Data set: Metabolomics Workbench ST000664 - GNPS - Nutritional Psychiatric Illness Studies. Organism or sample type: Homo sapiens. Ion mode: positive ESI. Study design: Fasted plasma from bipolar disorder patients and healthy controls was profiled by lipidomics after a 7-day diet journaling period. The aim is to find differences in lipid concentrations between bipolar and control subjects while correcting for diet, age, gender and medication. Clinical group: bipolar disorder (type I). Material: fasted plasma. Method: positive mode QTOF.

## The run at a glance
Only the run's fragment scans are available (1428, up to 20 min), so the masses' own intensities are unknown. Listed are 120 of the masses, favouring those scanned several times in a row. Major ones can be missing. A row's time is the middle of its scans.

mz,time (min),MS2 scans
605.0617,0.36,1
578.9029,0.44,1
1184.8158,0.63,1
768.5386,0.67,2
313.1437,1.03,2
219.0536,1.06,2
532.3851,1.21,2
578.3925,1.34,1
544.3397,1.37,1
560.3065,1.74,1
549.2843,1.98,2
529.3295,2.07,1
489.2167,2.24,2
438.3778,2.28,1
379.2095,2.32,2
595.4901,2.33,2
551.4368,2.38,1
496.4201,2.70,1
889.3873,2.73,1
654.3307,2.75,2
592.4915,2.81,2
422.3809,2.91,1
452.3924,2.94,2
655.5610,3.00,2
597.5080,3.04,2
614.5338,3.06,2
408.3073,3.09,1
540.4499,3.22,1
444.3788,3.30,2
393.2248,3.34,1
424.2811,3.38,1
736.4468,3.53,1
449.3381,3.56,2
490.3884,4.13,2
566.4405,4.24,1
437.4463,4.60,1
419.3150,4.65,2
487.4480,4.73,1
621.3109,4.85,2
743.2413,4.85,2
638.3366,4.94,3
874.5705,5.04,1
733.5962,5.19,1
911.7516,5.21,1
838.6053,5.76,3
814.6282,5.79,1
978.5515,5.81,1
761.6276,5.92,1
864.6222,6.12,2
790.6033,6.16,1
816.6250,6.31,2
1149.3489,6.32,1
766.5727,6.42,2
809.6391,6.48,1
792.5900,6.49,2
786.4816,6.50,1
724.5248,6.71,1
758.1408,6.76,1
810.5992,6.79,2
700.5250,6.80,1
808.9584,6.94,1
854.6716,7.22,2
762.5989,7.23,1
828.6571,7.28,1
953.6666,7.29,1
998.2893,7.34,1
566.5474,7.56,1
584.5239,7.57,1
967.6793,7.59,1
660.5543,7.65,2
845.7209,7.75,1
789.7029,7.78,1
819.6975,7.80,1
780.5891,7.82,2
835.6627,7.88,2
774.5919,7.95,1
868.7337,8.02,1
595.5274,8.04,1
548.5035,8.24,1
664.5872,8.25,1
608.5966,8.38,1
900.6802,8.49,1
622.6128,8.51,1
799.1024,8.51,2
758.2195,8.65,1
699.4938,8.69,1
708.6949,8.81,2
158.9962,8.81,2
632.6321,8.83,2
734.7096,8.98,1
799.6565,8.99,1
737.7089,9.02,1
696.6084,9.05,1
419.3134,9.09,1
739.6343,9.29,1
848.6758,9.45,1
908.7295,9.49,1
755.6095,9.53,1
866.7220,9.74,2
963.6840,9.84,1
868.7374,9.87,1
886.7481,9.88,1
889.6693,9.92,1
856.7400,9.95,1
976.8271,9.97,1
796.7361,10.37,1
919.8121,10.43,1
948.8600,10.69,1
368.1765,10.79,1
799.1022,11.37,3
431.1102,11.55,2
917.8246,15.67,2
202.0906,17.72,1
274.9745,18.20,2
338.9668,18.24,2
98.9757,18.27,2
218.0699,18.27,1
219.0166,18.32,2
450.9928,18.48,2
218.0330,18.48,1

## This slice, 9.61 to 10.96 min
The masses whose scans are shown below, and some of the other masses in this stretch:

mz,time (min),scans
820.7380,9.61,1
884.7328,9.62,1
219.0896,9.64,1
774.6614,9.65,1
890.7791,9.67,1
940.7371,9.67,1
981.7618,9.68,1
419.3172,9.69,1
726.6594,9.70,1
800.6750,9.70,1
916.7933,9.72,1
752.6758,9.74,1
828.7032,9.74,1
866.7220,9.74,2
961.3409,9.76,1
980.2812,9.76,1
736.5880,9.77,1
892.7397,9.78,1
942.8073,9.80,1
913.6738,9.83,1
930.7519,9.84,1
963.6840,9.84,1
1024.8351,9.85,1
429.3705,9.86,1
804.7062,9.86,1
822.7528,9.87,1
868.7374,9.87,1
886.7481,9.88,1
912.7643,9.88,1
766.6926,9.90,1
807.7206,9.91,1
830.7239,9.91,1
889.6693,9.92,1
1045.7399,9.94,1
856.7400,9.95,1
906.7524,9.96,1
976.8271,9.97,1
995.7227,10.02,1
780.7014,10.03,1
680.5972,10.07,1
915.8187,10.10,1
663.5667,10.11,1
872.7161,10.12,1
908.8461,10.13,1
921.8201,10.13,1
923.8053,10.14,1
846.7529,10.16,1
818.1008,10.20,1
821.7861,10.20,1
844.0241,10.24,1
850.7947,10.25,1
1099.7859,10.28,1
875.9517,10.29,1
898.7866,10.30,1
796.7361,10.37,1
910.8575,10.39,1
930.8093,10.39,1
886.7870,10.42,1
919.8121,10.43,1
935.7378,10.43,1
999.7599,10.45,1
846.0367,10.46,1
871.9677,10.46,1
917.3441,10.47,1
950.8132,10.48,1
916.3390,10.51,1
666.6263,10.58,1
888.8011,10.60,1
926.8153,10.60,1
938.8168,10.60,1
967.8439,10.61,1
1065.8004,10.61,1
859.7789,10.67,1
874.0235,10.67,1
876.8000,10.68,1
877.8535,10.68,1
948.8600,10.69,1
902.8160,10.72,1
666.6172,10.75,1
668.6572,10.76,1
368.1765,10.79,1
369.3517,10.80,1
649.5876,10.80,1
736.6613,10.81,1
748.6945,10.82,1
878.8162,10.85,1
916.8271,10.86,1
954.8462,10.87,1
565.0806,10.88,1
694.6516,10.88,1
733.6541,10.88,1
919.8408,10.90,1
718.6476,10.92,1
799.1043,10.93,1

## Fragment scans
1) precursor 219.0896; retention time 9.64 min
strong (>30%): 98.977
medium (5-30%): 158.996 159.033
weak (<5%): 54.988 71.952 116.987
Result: Reads as metal adduct ion. Confidence 0.71.

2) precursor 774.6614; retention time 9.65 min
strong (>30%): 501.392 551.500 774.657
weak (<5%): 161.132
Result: Likely formula C48H84O6 ([M+NH4]+, ion C48H88NO6+). Confidence 0.95. Class: Glycerolipids.
Assigned peaks:
  161.132: C12H17+
  501.392: C32H53O4+
  551.500: C35H67O4+
  774.657: C48H88NO6+ precursor

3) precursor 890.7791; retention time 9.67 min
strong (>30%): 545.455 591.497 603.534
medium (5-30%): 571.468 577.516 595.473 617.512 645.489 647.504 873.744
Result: Likely formula C55H100O7 ([M+NH4]+, ion C55H104NO7+). Confidence 0.99. Class: Glycerolipids.
Assigned peaks:
  545.455: C35H61O4+
  577.516: C37H69O4+
  591.497: C37H67O5+
  603.534: C39H71O4+
  617.512: C39H69O5+

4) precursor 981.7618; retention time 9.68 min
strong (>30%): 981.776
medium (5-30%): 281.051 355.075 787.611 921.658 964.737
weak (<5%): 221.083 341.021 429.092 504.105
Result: Ion formula probably C56H106N2O9P+.

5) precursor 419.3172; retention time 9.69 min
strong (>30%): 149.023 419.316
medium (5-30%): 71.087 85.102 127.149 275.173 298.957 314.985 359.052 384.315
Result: Likely formula C26H42O4 ([M+H]+, ion C26H43O4+).

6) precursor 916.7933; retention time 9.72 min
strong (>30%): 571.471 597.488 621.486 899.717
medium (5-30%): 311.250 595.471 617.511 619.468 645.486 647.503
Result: Ion formula C57H106NO7+; adduct and structure open. This scan alone may not settle the call.

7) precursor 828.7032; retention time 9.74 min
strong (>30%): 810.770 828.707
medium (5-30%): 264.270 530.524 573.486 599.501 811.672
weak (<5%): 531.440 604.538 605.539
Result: Ion formula probably C52H94NO6+.

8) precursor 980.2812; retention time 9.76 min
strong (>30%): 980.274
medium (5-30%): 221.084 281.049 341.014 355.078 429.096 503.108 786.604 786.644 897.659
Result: Reads as siloxane background ion. This scan alone may not settle the call. Confidence 0.93.

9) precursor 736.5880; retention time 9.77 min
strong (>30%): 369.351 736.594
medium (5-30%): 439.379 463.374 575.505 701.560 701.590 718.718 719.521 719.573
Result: Ion formula probably C47H78NO5+. Confidence 0.55.
Assigned peaks:
  369.351: C27H45+
  439.379: C27H51O4+
  575.505: C37H67O4+
  736.594: C47H78NO5+ precursor

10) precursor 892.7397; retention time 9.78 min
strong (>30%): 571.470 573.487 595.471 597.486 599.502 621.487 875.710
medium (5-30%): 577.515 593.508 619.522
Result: [M+NH4]+ of TG 54:8, C57H94O6 (rule-based lipid annotation).
Assigned peaks:
  571.470: C37H63O4+
  573.487: C37H65O4+
  595.471: C39H63O4+
  597.486: C39H65O4+
  599.502: C39H67O4+
  621.487: C41H65O4+
  875.710: C57H95O6+ (NH3 lost)

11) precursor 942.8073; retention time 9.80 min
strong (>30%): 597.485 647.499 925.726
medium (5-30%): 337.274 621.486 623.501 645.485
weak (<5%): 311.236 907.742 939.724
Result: Ion formula C57H109NNaO7+; adduct and structure open. This ion alone may not settle the call.

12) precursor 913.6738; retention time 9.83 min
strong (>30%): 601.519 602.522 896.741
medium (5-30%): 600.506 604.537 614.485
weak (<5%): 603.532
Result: Elutes with scan 10, and the two masses fit one molecule, C57H94O6, as [M+NH4]+ there and [M+K]+ here. So this ion is probably C57H94KO6+.
Assigned peaks:
  601.519: C39H69O4+
  602.522: C41H71K+•
  603.532: C39H71O4+

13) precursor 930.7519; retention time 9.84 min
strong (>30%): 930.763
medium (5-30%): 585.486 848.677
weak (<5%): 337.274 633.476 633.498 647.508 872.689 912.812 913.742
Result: Ion formula probably C60H100NO6+. Confidence 0.84. Class: Glycerolipids.
Assigned peaks:
  337.274: C21H37O3+
  585.486: C38H65O4+
  647.508: C43H67O4+
  848.677: C54H90NO6+ (C6H10 lost)
  930.763: C60H100NO6+ precursor

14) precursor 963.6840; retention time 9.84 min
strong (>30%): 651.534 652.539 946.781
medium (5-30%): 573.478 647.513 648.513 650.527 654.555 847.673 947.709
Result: Ion formula probably C61H96KO6+.
Assigned peaks:
  573.478: C39H66K+
  647.513: C42H72KO2+
  847.673: C57H92KO2+

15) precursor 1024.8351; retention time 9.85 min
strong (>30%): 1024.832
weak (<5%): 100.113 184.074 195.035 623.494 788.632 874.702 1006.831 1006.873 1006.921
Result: Precursor loses H2O to 1006.831. Low-mass fragments fit 100.113 C6H14N+.

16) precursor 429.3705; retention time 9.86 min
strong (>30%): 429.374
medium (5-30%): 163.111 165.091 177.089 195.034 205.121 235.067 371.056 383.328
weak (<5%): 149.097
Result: Likely formula C29H48O2 ([M+H]+, ion C29H49O2+).

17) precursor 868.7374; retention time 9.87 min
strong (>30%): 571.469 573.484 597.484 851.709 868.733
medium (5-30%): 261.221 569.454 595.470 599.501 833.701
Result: triacylglycerol; TG 52:6; C55H94O6; [M+NH4]+. Sum composition; the individual chains are not resolved.
Assigned peaks:
  261.221: C18H29O+
  569.454: C37H61O4+
  571.469: C37H63O4+
  595.470: C39H63O4+
  597.484: C39H65O4+
  599.501: C39H67O4+
  833.701: C55H93O5+ (H2O + NH3 lost)
  851.709: C55H95O6+ (NH3 lost)
  868.733: C55H98NO6+ precursor

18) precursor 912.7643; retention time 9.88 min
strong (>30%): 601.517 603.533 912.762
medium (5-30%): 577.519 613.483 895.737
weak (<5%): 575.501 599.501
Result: Ion formula probably C57H102NO7+.
Assigned peaks:
  575.501: C37H67O4+
  577.519: C37H69O4+
  599.501: C39H67O4+
  601.517: C39H69O4+
  603.533: C39H71O4+
  613.483: C39H65O5+
  895.737: C57H99O7+ (NH3 lost)
  912.762: C57H102NO7+ precursor

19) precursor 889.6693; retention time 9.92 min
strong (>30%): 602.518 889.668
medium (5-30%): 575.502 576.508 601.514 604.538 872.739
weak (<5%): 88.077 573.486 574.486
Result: Comes out with scan 17, and the two masses fit one molecule, C55H94O6, as [M+NH4]+ there and [M+K]+ here. The ion is then C55H94KO6+.
Assigned peaks:
  573.486: C37H65O4+
  575.502: C37H67O4+
  576.508: C37H68O4+•
  601.514: C41H70K+
  602.518: C41H71K+•
  604.538: C41H73K+•
  889.668: C55H94KO6+ precursor

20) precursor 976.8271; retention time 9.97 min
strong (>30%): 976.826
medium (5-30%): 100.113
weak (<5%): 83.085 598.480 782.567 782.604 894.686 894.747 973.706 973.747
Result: Ion formula probably C63H110NO6+.

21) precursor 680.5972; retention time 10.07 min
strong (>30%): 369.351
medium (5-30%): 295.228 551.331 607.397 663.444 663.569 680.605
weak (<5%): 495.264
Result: Likely formula C45H74O3 ([M+NH4]+, ion C45H78NO3+). Confidence 1.00. Class: Steroids and steroid derivatives.
Assigned peaks:
  295.228: C18H31O3+
  369.351: C27H45+
  663.569: C45H75O3+ (NH3 lost)
  680.605: C45H78NO3+ precursor

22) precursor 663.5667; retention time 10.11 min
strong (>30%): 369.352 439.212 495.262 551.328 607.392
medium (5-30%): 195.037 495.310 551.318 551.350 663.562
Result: Appears at about the same time as scan 21, and the two masses fit one molecule, C45H74O3, as [M+NH4]+ there and [M+H]+ here. That would make the ion C45H75O3+.

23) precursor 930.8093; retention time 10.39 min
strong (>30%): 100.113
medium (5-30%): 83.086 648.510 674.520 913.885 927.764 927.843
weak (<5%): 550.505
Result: Low-mass fragments fit 100.113 C6H14N+, 83.086 C6H11+.

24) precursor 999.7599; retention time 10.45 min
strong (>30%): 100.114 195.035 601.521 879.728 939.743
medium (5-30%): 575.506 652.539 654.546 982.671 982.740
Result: Precursor loses NH3 to 982.740, C2H4O2 to 939.743.

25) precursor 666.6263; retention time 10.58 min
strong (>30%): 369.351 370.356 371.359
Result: Ion formula probably C46H81O2+. What was isolated is the M+1 isotope of that ion.

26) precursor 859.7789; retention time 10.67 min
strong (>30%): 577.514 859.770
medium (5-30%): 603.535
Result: Ion formula probably C55H103O6+. This ion alone may not settle the call.

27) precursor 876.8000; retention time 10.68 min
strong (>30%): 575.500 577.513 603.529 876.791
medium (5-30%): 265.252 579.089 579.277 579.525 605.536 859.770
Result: Ion formula C55H106NO6+; adduct and structure open. This scan alone may not settle the call.

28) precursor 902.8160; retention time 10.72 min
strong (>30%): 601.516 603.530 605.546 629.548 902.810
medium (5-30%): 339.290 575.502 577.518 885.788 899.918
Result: [M+NH4]+ of TG 54:3, C57H104O6 (rule-based lipid annotation). Sum composition; the individual chains are not resolved.
Assigned peaks:
  339.290: C21H39O3+
  575.502: C37H67O4+
  577.518: C37H69O4+
  601.516: C39H69O4+
  629.548: C41H73O4+
  885.788: C57H105O6+ (NH3 lost)
  902.810: C57H108NO6+ precursor

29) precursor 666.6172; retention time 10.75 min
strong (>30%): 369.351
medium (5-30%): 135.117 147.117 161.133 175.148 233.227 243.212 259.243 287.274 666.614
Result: Level 3: CE 18:2 | C45H76O2 | [M+NH4]+. The chain is known only by its carbons and double bonds.
Assigned peaks:
  135.117: C10H15+
  147.117: C11H15+
  161.133: C12H17+
  175.148: C13H19+
  233.227: C17H29+
  243.212: C18H27+
  259.243: C19H31+
  287.274: C21H35+
  369.351: C27H45+
  666.614: C45H80NO2+ precursor

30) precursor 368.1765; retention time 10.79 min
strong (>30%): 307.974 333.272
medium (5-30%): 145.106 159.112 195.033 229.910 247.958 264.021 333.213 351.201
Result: Unknown.

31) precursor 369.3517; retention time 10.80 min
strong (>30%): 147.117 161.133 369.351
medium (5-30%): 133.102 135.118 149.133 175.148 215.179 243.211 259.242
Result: Ion formula C27H45+; adduct and structure open. Confidence 1.00. Class: Steroids and steroid derivatives. Possibly formed in the source.
Assigned peaks:
  133.102: C10H13+
  135.118: C10H15+
  147.117: C11H15+
  149.133: C11H17+
  161.133: C12H17+
  175.148: C13H19+
  215.179: C16H23+
  243.211: C18H27+
  259.242: C19H31+
  369.351: C27H45+ precursor

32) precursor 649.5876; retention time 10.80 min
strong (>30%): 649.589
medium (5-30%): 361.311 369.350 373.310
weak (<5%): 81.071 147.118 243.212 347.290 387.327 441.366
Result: Appears at about the same time as scan 29, and the two masses fit one molecule, C45H76O2, as [M+NH4]+ there and [M+H]+ here. Tentatively the lipid CE 18:2 (C45H76O2, [M+H]+). Confidence 0.56.
Assigned peaks:
  81.071: C6H9+
  243.212: C18H27+
  361.311: C24H41O2+
  369.350: C27H45+
  373.310: C25H41O2+
  387.327: C26H43O2+
  649.589: C45H77O2+ precursor

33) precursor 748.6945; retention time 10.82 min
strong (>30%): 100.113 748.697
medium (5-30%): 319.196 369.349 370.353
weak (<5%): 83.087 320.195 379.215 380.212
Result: Ion formula probably C51H90NO2+. Confidence 0.43.

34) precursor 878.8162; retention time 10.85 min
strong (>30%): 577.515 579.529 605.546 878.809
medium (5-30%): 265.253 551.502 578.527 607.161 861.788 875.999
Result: Level 3: TG 52:1 | C55H104O6 | [M+NH4]+. Only the total of carbons and double bonds is known.
Assigned peaks:
  265.253: C18H33O+
  551.502: C35H67O4+
  861.788: C55H105O6+ (NH3 lost)
  878.809: C55H108NO6+ precursor

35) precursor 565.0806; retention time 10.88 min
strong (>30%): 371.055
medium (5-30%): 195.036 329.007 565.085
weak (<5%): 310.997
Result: Candidate ion formulas, none certain: C27H22N2O8PS+ 0.10.

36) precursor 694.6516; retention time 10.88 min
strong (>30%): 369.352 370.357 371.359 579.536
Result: Ion formula C47H84NO2+; adduct and structure open. This scan alone may not settle the call.

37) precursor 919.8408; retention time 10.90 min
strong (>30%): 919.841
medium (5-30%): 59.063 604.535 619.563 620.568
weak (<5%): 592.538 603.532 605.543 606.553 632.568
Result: Ion formula probably C57H111N2O6+. This ion alone may not settle the call. Confidence 0.76.
Assigned peaks:
  605.543: C34H73N2O6+
  919.841: C57H111N2O6+ precursor

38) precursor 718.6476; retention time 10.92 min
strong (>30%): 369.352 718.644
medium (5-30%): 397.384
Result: [M+NH4]+ of CE 22:4, C49H80O2 (rule-based lipid annotation).
Assigned peaks:
  369.352: C27H45+
  397.384: C29H49+
  718.644: C49H84NO2+ precursor

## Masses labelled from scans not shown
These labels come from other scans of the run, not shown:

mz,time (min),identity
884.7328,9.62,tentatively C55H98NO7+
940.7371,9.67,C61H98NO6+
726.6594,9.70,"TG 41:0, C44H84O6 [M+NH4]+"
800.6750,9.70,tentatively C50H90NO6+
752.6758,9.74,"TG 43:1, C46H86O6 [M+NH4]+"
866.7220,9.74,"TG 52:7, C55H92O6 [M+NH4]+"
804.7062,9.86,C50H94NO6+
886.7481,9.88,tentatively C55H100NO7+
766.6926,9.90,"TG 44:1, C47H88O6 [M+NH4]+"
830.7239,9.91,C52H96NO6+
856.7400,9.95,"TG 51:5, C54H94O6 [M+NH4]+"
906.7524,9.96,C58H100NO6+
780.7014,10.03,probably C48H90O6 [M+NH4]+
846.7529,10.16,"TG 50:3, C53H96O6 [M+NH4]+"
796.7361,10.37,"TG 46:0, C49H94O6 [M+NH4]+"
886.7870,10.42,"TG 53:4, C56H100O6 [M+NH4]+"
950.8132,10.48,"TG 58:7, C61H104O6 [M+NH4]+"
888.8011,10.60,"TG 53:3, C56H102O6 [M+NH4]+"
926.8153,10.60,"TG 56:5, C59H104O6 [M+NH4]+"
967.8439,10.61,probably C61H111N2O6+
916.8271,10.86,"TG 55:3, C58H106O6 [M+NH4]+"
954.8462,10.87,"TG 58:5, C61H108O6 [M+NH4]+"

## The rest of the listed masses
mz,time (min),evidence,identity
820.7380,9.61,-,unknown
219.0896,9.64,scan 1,probably a metal adduct ion
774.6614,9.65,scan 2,probably C48H84O6 [M+NH4]+
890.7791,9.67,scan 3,probably C55H100O7 [M+NH4]+
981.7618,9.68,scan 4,tentatively C56H106N2O9P+
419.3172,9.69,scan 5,probably C26H42O4 [M+H]+
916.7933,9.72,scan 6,probably C57H106NO7+
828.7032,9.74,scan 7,tentatively C52H94NO6+
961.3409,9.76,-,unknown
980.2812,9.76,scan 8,probably a siloxane background ion
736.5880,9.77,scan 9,tentatively C47H78NO5+
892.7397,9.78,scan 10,"TG 54:8, C57H94O6 [M+NH4]+"
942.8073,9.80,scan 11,probably C57H109NNaO7+
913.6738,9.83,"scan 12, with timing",probably [M+K]+ of the molecule that gives 892.7397 (TG 54:8)
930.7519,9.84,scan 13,tentatively C60H100NO6+
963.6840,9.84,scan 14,tentatively C61H96KO6+
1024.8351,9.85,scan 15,unknown
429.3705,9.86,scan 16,probably C29H48O2 [M+H]+
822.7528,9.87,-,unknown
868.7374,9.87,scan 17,"TG 52:6, C55H94O6 [M+NH4]+"
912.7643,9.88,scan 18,tentatively C57H102NO7+
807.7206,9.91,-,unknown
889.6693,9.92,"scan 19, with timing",probably [M+K]+ of the molecule that gives 868.7374 (TG 52:6)
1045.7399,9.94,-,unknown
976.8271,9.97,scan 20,tentatively C63H110NO6+
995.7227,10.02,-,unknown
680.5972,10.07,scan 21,probably C45H74O3 [M+NH4]+
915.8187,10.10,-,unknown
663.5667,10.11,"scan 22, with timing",probably [M+H]+ of the molecule that gives 680.5972 (C45H74O3)
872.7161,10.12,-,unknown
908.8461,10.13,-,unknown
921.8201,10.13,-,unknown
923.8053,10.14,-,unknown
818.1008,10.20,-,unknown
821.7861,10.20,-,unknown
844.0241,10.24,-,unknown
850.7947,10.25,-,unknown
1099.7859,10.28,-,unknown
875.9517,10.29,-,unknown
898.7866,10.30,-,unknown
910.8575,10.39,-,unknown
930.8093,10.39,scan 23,unknown
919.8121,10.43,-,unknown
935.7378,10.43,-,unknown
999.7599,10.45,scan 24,unknown
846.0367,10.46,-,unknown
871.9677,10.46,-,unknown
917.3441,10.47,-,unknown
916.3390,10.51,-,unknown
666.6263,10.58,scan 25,perhaps an isotope peak of C46H81O2+
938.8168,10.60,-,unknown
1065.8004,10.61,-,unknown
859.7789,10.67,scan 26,tentatively C55H103O6+
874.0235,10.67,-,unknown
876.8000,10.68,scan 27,probably C55H106NO6+
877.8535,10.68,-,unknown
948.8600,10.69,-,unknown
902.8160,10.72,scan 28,"TG 54:3, C57H104O6 [M+NH4]+"
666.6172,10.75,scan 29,"CE 18:2, C45H76O2 [M+NH4]+"
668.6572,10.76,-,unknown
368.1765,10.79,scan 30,unknown
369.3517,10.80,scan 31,C27H45+
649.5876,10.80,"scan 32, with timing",probably [M+H]+ of the molecule that gives 666.6172 (CE 18:2)
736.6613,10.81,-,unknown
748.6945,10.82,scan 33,tentatively C51H90NO2+
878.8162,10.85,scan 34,"TG 52:1, C55H104O6 [M+NH4]+"
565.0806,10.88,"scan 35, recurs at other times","unknown (perhaps background, or a peak's tail)"
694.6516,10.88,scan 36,probably C47H84NO2+
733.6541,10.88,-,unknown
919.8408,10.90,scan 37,tentatively C57H111N2O6+
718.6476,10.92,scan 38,"CE 22:4, C49H80O2 [M+NH4]+"
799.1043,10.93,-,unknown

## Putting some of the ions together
- At 9.78 min, 2 masses probably come from one molecule, TG 54:8 (C57H94O6): 892.7397 [M+NH4]+ and 913.6738 [M+K]+.
- At 9.87 min, 2 masses probably come from one molecule, TG 52:6 (C55H94O6): 868.7374 [M+NH4]+ and 889.6693 [M+K]+.
- At 10.07 min, 2 masses probably come from one molecule, C45H74O3: 680.5972 [M+NH4]+ and 663.5667 [M+H]+.
- At 10.75 min, 2 masses probably come from one molecule, CE 18:2 (C45H76O2): 666.6172 [M+NH4]+ and 649.5876 [M+H]+.